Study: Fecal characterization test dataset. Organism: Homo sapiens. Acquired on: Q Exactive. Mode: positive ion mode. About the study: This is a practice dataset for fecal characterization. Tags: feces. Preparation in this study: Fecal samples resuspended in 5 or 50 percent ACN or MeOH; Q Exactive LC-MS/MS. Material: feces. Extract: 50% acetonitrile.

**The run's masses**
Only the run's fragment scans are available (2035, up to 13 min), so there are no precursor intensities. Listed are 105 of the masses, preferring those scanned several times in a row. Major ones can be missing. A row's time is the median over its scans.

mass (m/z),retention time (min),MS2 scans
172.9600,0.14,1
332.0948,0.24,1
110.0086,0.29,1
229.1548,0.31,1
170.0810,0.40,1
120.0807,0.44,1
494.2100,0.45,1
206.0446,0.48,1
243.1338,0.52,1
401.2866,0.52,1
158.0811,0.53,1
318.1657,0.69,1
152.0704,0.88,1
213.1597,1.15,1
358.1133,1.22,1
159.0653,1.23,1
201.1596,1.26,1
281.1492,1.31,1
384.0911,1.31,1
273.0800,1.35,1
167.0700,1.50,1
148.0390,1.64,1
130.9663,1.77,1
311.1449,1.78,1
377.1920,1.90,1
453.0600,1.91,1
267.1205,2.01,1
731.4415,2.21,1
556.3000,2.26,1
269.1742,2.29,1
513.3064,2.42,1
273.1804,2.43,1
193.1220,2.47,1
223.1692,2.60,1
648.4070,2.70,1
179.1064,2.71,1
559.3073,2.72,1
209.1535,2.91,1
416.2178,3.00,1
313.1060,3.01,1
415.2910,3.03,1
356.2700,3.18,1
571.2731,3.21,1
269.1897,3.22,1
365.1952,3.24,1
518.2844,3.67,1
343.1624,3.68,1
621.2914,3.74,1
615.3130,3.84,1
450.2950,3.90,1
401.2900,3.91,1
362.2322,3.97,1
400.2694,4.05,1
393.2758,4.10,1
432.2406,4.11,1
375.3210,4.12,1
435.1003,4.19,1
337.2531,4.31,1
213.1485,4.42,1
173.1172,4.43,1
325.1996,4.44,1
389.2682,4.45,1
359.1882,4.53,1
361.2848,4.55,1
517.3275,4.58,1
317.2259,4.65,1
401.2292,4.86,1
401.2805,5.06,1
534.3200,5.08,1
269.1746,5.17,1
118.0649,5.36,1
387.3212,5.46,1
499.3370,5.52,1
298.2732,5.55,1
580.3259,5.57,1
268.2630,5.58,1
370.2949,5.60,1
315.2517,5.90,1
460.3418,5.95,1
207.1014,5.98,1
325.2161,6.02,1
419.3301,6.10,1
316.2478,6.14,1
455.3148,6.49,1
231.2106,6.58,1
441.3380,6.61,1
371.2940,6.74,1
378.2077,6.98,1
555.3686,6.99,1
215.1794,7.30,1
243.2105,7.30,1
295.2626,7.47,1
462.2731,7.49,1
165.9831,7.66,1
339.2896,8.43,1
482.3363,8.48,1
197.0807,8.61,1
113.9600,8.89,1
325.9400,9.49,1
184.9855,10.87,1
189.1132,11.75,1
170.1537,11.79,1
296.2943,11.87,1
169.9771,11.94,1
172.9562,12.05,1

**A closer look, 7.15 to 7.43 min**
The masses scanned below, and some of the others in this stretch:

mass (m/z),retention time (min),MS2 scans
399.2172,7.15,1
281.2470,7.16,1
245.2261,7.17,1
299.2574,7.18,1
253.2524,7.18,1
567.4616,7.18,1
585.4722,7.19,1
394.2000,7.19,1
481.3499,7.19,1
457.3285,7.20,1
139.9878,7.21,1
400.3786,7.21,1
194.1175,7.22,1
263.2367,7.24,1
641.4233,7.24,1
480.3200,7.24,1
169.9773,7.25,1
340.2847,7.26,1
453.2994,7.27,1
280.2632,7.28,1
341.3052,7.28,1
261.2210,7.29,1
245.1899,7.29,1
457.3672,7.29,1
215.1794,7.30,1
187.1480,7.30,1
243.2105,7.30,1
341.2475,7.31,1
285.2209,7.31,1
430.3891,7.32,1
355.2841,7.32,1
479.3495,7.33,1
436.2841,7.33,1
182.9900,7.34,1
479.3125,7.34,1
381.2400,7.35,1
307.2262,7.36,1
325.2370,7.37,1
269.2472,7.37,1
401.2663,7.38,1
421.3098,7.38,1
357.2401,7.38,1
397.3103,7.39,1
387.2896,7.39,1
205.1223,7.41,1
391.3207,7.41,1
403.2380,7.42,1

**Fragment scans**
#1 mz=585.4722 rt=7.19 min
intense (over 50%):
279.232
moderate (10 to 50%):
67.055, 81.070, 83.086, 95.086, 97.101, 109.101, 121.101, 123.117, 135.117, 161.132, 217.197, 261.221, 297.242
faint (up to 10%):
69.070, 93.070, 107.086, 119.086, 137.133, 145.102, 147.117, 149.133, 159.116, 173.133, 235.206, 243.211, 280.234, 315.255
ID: Ion formula probably C34H65O7+.
Assigned peaks: 67.055 C5H7+; 69.070 C5H9+; 81.070 C6H9+; 83.086 C6H11+; 93.070 C7H9+; 95.086 C7H11+; 97.101 C7H13+; 109.101 C8H13+; 119.086 C9H11+; 121.101 C9H13+; 123.117 C9H15+; 135.117 C10H15+; 145.102 C11H13+; 147.117 C11H15+; 149.133 C11H17+; 159.116 C12H15+; 161.132 C12H17+; 173.133 C13H17+; 235.206 C16H27O+; 243.211 C18H27+; 261.221 C18H29O+; 279.232 C18H31O2+; 297.242 C18H33O3+

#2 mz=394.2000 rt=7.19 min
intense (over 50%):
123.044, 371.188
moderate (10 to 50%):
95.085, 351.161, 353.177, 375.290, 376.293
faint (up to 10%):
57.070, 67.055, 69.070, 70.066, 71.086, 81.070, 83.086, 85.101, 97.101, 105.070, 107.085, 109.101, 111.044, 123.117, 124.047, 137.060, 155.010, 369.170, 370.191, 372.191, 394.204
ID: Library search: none. No formula scored well. Low-mass fragments fit 123.044 C7H7O2+, 109.101 C8H13+, 95.085 C7H11+, 69.070 C5H9+, 57.070 C4H9+.

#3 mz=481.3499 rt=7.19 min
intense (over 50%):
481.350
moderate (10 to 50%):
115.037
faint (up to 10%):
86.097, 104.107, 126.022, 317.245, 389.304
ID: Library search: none. Tentative formulas, best first: C26H50NaO6+, score 0.08. Low-mass fragments fit 86.097 C5H12N+.

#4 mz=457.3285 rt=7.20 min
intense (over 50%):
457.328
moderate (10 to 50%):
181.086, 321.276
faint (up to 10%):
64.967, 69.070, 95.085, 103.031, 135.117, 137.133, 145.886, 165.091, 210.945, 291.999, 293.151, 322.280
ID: Ion formula probably C27H46NaO4+. This ion alone may not settle the call. Estimated probability 0.51.
Assigned peaks: 69.070 C5H9+; 95.085 C7H11+; 135.117 C10H15+; 137.133 C10H17+; 165.091 C10H13O2+; 181.086 C10H13O3+; 321.276 C19H38NaO2+; 457.328 precursor

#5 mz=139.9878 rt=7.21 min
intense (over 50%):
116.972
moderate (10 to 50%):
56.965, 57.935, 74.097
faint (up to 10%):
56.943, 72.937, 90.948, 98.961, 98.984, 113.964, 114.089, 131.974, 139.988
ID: Likely inorganic or metal-containing ion. Estimated probability 0.80.

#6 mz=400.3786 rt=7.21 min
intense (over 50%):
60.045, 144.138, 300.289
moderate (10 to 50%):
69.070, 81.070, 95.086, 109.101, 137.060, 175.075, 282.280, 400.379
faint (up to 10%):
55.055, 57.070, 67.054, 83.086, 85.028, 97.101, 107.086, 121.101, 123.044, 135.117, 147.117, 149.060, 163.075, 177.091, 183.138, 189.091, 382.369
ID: Tentatively the lipid Cer 24:0;O2 (C24H49NO3, [M+H]+). Estimated probability 0.54.
Assigned peaks: 55.055 C4H7+; 57.070 C4H9+; 60.045 C2H6NO+; 67.054 C5H7+; 69.070 C5H9+; 81.070 C6H9+; 83.086 C6H11+; 85.028 C4H5O2+; 95.086 C7H11+; 97.101 C7H13+; 107.086 C8H11+; 109.101 C8H13+; 144.138 C8H18NO+; 147.117 C11H15+; 183.138 C11H19O2+; 282.280 C18H36NO+; 300.289 C18H38NO2+; 400.379 precursor

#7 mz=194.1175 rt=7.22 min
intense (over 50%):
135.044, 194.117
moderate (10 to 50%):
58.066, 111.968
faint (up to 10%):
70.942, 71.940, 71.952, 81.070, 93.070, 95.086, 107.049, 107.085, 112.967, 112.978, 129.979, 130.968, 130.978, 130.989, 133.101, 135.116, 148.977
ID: Likely formula C11H16NO2 ([M]+, ion C11H16NO2+). Estimated probability 0.73.
Structure candidates for C11H16NO2 [M]+, most likely first: (4-carboxyphenyl)methyl-trimethylazanium, C[N+](C)(C)Cc1ccc(C(=O)O)cc1 (46%); other (54%)
Assigned peaks: 58.066 C3H8N+; 95.086 C7H11+ loss of C4H5NO2; 107.049 C7H7O+ loss of C4H9NO; 135.044 C8H7O2+ loss of C3H9N; 194.117 precursor

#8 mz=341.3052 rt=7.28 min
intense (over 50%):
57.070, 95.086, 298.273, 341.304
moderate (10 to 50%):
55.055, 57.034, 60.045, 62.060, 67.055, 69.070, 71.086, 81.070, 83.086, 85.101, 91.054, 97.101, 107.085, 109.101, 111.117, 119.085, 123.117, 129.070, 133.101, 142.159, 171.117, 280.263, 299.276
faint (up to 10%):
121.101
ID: Likely the lipid MG 18:0 (C21H42O4, [M+H-H2O]+). Estimated probability 0.83.
Assigned peaks: 55.055 C4H7+; 57.034 C3H5O+; 57.070 C4H9+; 67.055 C5H7+; 69.070 C5H9+; 71.086 C5H11+; 81.070 C6H9+; 83.086 C6H11+; 85.101 C6H13+; 91.054 C7H7+; 95.086 C7H11+; 97.101 C7H13+; 107.085 C8H11+; 109.101 C8H13+; 111.117 C8H15+; 119.085 C9H11+; 121.101 C9H13+; 123.117 C9H15+; 133.101 C10H13+; 341.304 precursor

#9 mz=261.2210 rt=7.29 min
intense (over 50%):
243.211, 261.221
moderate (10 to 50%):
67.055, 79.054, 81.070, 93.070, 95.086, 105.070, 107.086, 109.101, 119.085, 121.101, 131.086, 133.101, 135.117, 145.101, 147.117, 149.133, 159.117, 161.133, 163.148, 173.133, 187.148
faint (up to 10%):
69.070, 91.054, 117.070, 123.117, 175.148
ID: Tentatively the lipid FA 18:3 (C18H30O2, [M+H-H2O]+). Estimated probability 0.54.
Assigned peaks: 67.055 C5H7+; 69.070 C5H9+; 79.054 C6H7+; 81.070 C6H9+; 91.054 C7H7+; 93.070 C7H9+; 95.086 C7H11+; 105.070 C8H9+; 107.086 C8H11+; 109.101 C8H13+; 117.070 C9H9+; 119.085 C9H11+; 121.101 C9H13+; 123.117 C9H15+; 131.086 C10H11+; 133.101 C10H13+; 135.117 C10H15+; 145.101 C11H13+; 147.117 C11H15+; 149.133 C11H17+; 159.117 C12H15+; 161.133 C12H17+; 163.148 C12H19+ loss of C6H10O; 173.133 C13H17+ loss of C5H12O; 175.148 C13H19+ loss of C5H10O; 187.148 C14H19+ loss of C4H10O; 243.211 C18H27+ loss of H2O; 261.221 precursor

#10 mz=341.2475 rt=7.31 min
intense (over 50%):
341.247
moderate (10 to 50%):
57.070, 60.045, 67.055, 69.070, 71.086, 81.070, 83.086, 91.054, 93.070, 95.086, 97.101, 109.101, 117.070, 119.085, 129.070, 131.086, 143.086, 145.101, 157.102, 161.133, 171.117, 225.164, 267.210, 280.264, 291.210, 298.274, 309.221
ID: Tentatively the lipid FA 22:6;O methyl ester (C23H34O3, [M+H-H2O]+). Estimated probability 0.68.
Assigned peaks: 57.070 C4H9+; 67.055 C5H7+; 69.070 C5H9+; 71.086 C5H11+; 81.070 C6H9+; 83.086 C6H11+; 91.054 C7H7+; 93.070 C7H9+; 95.086 C7H11+; 97.101 C7H13+; 109.101 C8H13+; 117.070 C9H9+; 119.085 C9H11+; 129.070 C10H9+; 131.086 C10H11+; 143.086 C11H11+; 145.101 C11H13+; 157.102 C12H13+; 161.133 C12H17+; 171.117 C13H15+; 225.164 C17H21+; 267.210 C20H27+ loss of C3H6O2; 291.210 C22H27+; 309.221 C22H29O+ loss of CH4O; 341.247 precursor

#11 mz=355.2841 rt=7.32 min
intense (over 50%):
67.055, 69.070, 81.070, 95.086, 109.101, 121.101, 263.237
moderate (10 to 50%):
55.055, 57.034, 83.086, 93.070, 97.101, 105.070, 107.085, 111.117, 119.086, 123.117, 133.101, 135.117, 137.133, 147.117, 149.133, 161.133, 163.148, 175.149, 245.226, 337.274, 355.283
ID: Likely formula C21H38O4 ([M+H]+, ion C21H39O4+). Estimated probability 0.95.
Assigned peaks: 55.055 C4H7+; 57.034 C3H5O+; 67.055 C5H7+; 69.070 C5H9+; 81.070 C6H9+; 83.086 C6H11+; 93.070 C7H9+; 95.086 C7H11+; 97.101 C7H13+; 105.070 C8H9+; 107.085 C8H11+; 109.101 C8H13+; 111.117 C8H15+; 119.086 C9H11+; 121.101 C9H13+; 123.117 C9H15+; 133.101 C10H13+; 135.117 C10H15+; 137.133 C10H17+; 147.117 C11H15+; 149.133 C11H17+; 161.133 C12H17+; 163.148 C12H19+; 175.149 C13H19+; 245.226 C18H29+; 263.237 C18H31O+ loss of C3H8O3; 337.274 C21H37O3+ loss of H2O; 355.283 precursor

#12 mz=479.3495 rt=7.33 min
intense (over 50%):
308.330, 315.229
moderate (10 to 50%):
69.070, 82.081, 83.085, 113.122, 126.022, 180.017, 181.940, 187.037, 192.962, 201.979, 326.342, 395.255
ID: The ion is C30H48NaO3+. This ion alone may not settle the call.

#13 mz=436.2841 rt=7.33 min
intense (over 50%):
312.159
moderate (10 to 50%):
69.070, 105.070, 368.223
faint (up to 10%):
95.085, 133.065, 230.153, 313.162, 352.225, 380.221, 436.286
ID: Likely formula C28H37NO3 ([M+H]+, ion C28H38NO3+). Estimated probability 0.95.
Assigned peaks: 69.070 C5H9+; 105.070 C8H9+; 230.153 C15H20NO+; 312.159 C19H22NO3+; 368.223 C23H30NO3+ loss of C5H8; 436.286 precursor

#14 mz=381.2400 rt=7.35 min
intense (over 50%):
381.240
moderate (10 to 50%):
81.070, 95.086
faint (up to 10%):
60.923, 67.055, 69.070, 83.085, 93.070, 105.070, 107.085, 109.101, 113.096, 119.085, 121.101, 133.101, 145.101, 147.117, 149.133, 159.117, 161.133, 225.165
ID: Ion formula probably C23H34NaO3+. A better scan would help confirm this. Estimated probability 0.86.
Assigned peaks: 67.055 C5H7+; 69.070 C5H9+; 81.070 C6H9+; 83.085 C6H11+; 93.070 C7H9+; 95.086 C7H11+; 105.070 C8H9+; 107.085 C8H11+; 109.101 C8H13+; 113.096 C7H13O+; 119.085 C9H11+; 121.101 C9H13+; 133.101 C10H13+; 145.101 C11H13+; 147.117 C11H15+; 149.133 C11H17+; 159.117 C12H15+; 161.133 C12H17+; 225.165 C17H21+; 381.240 precursor

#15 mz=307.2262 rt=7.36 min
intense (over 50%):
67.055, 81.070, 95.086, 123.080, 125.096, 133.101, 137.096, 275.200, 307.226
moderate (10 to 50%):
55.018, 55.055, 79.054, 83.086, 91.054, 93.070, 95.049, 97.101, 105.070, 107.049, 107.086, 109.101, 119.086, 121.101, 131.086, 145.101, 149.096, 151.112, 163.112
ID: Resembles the [M+H-2H2O]+ spectrum of FA 18:2;O3 (m/z 293.2111); the precursor differs by +CH2. That gives C19H31O3+. Most simply one more CH2 (methylated form or homolog), position undetermined. Treat the relationship as a lead only.
Assigned peaks: 55.018 C3H3O+; 55.055 C4H7+; 67.055 C5H7+; 79.054 C6H7+; 81.070 C6H9+; 83.086 C6H11+; 91.054 C7H7+; 93.070 C7H9+; 95.049 C6H7O+; 95.086 C7H11+; 97.101 C7H13+; 105.070 C8H9+; 107.049 C7H7O+; 107.086 C8H11+; 109.101 C8H13+; 119.086 C9H11+; 121.101 C9H13+; 123.080 C8H11O+; 125.096 C8H13O+; 131.086 C10H11+; 133.101 C10H13+; 137.096 C9H13O+; 145.101 C11H13+; 149.096 C10H13O+; 151.112 C10H15O+; 163.112 C11H15O+; 275.200 C18H27O2+ loss of CH4O; 307.226 precursor

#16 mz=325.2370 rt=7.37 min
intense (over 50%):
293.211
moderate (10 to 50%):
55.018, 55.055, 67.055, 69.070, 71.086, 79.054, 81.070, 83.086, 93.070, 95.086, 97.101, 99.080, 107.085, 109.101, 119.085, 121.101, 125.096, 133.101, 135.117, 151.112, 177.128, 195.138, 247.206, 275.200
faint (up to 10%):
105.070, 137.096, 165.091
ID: Likely formula C19H32O4 ([M+H]+, ion C19H33O4+). Estimated probability 0.88.
Assigned peaks: 55.018 C3H3O+; 55.055 C4H7+; 67.055 C5H7+; 69.070 C5H9+; 71.086 C5H11+; 79.054 C6H7+; 81.070 C6H9+; 83.086 C6H11+; 93.070 C7H9+; 95.086 C7H11+; 97.101 C7H13+; 99.080 C6H11O+; 105.070 C8H9+; 107.085 C8H11+; 109.101 C8H13+; 119.085 C9H11+; 121.101 C9H13+; 125.096 C8H13O+; 133.101 C10H13+; 135.117 C10H15+; 137.096 C9H13O+; 151.112 C10H15O+; 165.091 C10H13O2+; 177.128 C12H17O+; 195.138 C12H19O2+; 247.206 C17H27O+ loss of C2H6O3; 275.200 C18H27O2+; 293.211 C18H29O3+ loss of CH4O

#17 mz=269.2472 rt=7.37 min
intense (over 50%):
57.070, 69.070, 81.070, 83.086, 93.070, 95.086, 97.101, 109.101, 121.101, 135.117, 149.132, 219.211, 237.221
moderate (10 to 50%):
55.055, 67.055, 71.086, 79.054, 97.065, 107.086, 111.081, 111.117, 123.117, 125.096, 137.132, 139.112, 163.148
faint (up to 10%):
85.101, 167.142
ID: Likely formula C17H32O2 ([M+H]+, ion C17H33O2+). Estimated probability 0.77.
Assigned peaks: 55.055 C4H7+; 57.070 C4H9+; 67.055 C5H7+; 69.070 C5H9+; 71.086 C5H11+; 79.054 C6H7+; 81.070 C6H9+; 83.086 C6H11+; 85.101 C6H13+; 93.070 C7H9+; 95.086 C7H11+; 97.065 C6H9O+; 97.101 C7H13+; 107.086 C8H11+; 109.101 C8H13+; 111.081 C7H11O+; 111.117 C8H15+; 121.101 C9H13+; 123.117 C9H15+; 125.096 C8H13O+; 135.117 C10H15+; 137.132 C10H17+; 139.112 C9H15O+; 167.142 C11H19O+; 219.211 C16H27+; 237.221 C16H29O+ loss of CH4O

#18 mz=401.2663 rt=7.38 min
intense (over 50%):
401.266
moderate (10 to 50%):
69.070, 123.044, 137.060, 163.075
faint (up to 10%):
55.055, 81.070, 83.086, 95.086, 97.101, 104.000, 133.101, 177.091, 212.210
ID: Level 4: C25H36O4 | [M+H]+.
Assigned peaks: 55.055 C4H7+; 69.070 C5H9+; 81.070 C6H9+; 83.086 C6H11+; 95.086 C7H11+; 97.101 C7H13+; 123.044 C7H7O2+; 133.101 C10H13+; 137.060 C8H9O2+; 163.075 C10H11O2+; 177.091 C11H13O2+; 401.266 precursor

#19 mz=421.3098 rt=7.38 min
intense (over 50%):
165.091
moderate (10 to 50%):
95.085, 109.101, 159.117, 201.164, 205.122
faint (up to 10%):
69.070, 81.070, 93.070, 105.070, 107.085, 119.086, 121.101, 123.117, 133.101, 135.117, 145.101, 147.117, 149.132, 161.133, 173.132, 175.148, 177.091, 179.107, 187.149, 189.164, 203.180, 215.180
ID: Ion formula probably C29H41O2+. Estimated probability 0.76.
Assigned peaks: 69.070 C5H9+; 81.070 C6H9+; 93.070 C7H9+; 95.085 C7H11+; 105.070 C8H9+; 107.085 C8H11+; 109.101 C8H13+; 119.086 C9H11+; 121.101 C9H13+; 123.117 C9H15+; 133.101 C10H13+; 135.117 C10H15+; 145.101 C11H13+; 147.117 C11H15+; 149.132 C11H17+; 159.117 C12H15+; 161.133 C12H17+; 165.091 C10H13O2+; 173.132 C13H17+; 175.148 C13H19+; 177.091 C11H13O2+; 179.107 C11H15O2+; 187.149 C14H19+; 189.164 C14H21+; 201.164 C15H21+; 203.180 C15H23+; 205.122 C13H17O2+; 215.180 C16H23+

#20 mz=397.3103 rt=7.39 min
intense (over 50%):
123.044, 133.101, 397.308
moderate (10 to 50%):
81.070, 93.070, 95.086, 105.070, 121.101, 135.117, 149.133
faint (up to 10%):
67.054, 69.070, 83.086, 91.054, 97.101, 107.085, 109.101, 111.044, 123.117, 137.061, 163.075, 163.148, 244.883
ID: Ion formula probably C27H41O2+. Estimated probability 0.59.
Assigned peaks: 67.054 C5H7+; 69.070 C5H9+; 81.070 C6H9+; 83.086 C6H11+; 91.054 C7H7+; 93.070 C7H9+; 95.086 C7H11+; 97.101 C7H13+; 105.070 C8H9+; 107.085 C8H11+; 109.101 C8H13+; 111.044 C6H7O2+; 121.101 C9H13+; 123.044 C7H7O2+; 123.117 C9H15+; 133.101 C10H13+; 135.117 C10H15+; 137.061 C8H9O2+; 149.133 C11H17+; 163.075 C10H11O2+; 163.148 C12H19+; 397.308 precursor

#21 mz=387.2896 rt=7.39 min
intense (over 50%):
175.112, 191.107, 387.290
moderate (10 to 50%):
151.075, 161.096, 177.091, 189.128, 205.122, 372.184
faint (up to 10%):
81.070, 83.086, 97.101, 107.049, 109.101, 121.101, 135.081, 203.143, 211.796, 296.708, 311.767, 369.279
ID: Ion formula probably C25H39O3+. May be an in-source fragment. Estimated probability 0.89.
Assigned peaks: 81.070 C6H9+; 83.086 C6H11+; 97.101 C7H13+; 107.049 C7H7O+; 109.101 C8H13+; 121.101 C9H13+; 135.081 C9H11O+; 151.075 C9H11O2+; 161.096 C11H13O+; 175.112 C12H15O+; 177.091 C11H13O2+; 189.128 C13H17O+; 191.107 C12H15O2+; 203.143 C14H19O+; 205.122 C13H17O2+; 369.279 C25H37O2+ loss of H2O; 387.290 precursor

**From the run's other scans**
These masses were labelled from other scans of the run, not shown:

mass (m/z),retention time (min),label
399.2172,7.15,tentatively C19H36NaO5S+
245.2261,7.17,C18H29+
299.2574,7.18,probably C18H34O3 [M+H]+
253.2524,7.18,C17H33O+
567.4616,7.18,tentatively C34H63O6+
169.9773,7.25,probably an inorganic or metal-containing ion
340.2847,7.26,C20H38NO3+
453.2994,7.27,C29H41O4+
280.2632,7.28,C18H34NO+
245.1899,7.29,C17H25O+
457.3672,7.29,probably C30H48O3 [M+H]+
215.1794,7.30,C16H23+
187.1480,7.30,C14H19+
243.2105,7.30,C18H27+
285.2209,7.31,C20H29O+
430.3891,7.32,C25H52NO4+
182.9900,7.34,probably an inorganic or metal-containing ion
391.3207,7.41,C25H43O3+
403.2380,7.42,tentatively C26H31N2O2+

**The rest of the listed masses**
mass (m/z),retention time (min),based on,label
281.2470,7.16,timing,probably [M+H-H2O]+ of the molecule that gives 299.2574 (C18H34O3)
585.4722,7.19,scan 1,tentatively C34H65O7+
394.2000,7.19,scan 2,unknown
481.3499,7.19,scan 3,unknown
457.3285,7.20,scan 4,tentatively C27H46NaO4+
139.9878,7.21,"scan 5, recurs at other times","probably an inorganic or metal-containing ion (perhaps background, or a peak's tail)"
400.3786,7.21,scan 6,"tentatively Cer 24:0;O2, C24H49NO3 [M+H]+"
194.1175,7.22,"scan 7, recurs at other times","probably C11H16NO2 [M]+ (perhaps background, or a peak's tail)"
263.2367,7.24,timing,probably [M+H-2H2O]+ of the molecule that gives 299.2574 (C18H34O3)
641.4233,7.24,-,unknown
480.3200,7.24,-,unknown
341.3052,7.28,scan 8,"likely MG 18:0, C21H42O4 [M+H-H2O]+"
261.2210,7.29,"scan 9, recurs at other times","tentatively FA 18:3, C18H30O2 [M+H-H2O]+ (perhaps background, or a peak's tail)"
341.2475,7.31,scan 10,"tentatively FA 22:6;O methyl ester, C23H34O3 [M+H-H2O]+"
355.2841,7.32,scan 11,probably C21H38O4 [M+H]+
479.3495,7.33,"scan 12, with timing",probably [M+Na]+ of the molecule that gives 457.3672 (C30H48O3)
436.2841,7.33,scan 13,probably C28H37NO3 [M+H]+
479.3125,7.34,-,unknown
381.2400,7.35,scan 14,tentatively C23H34NaO3+
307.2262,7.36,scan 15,C19H31O3+
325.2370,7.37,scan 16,probably C19H32O4 [M+H]+
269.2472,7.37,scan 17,probably C17H32O2 [M+H]+
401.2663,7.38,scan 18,probably C25H36O4 [M+H]+
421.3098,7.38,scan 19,tentatively C29H41O2+
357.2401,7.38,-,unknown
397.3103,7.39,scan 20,tentatively C27H41O2+
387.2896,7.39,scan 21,tentatively C25H39O3+
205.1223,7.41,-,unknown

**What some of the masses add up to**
- At 7.18 min, 3 masses probably come from one molecule, C18H34O3: 299.2574 [M+H]+, 281.2470 [M+H-H2O]+ and 263.2367 [M+H-2H2O]+.
- At 7.29 min, 2 masses probably come from one molecule, C30H48O3: 457.3672 [M+H]+ and 479.3495 [M+Na]+.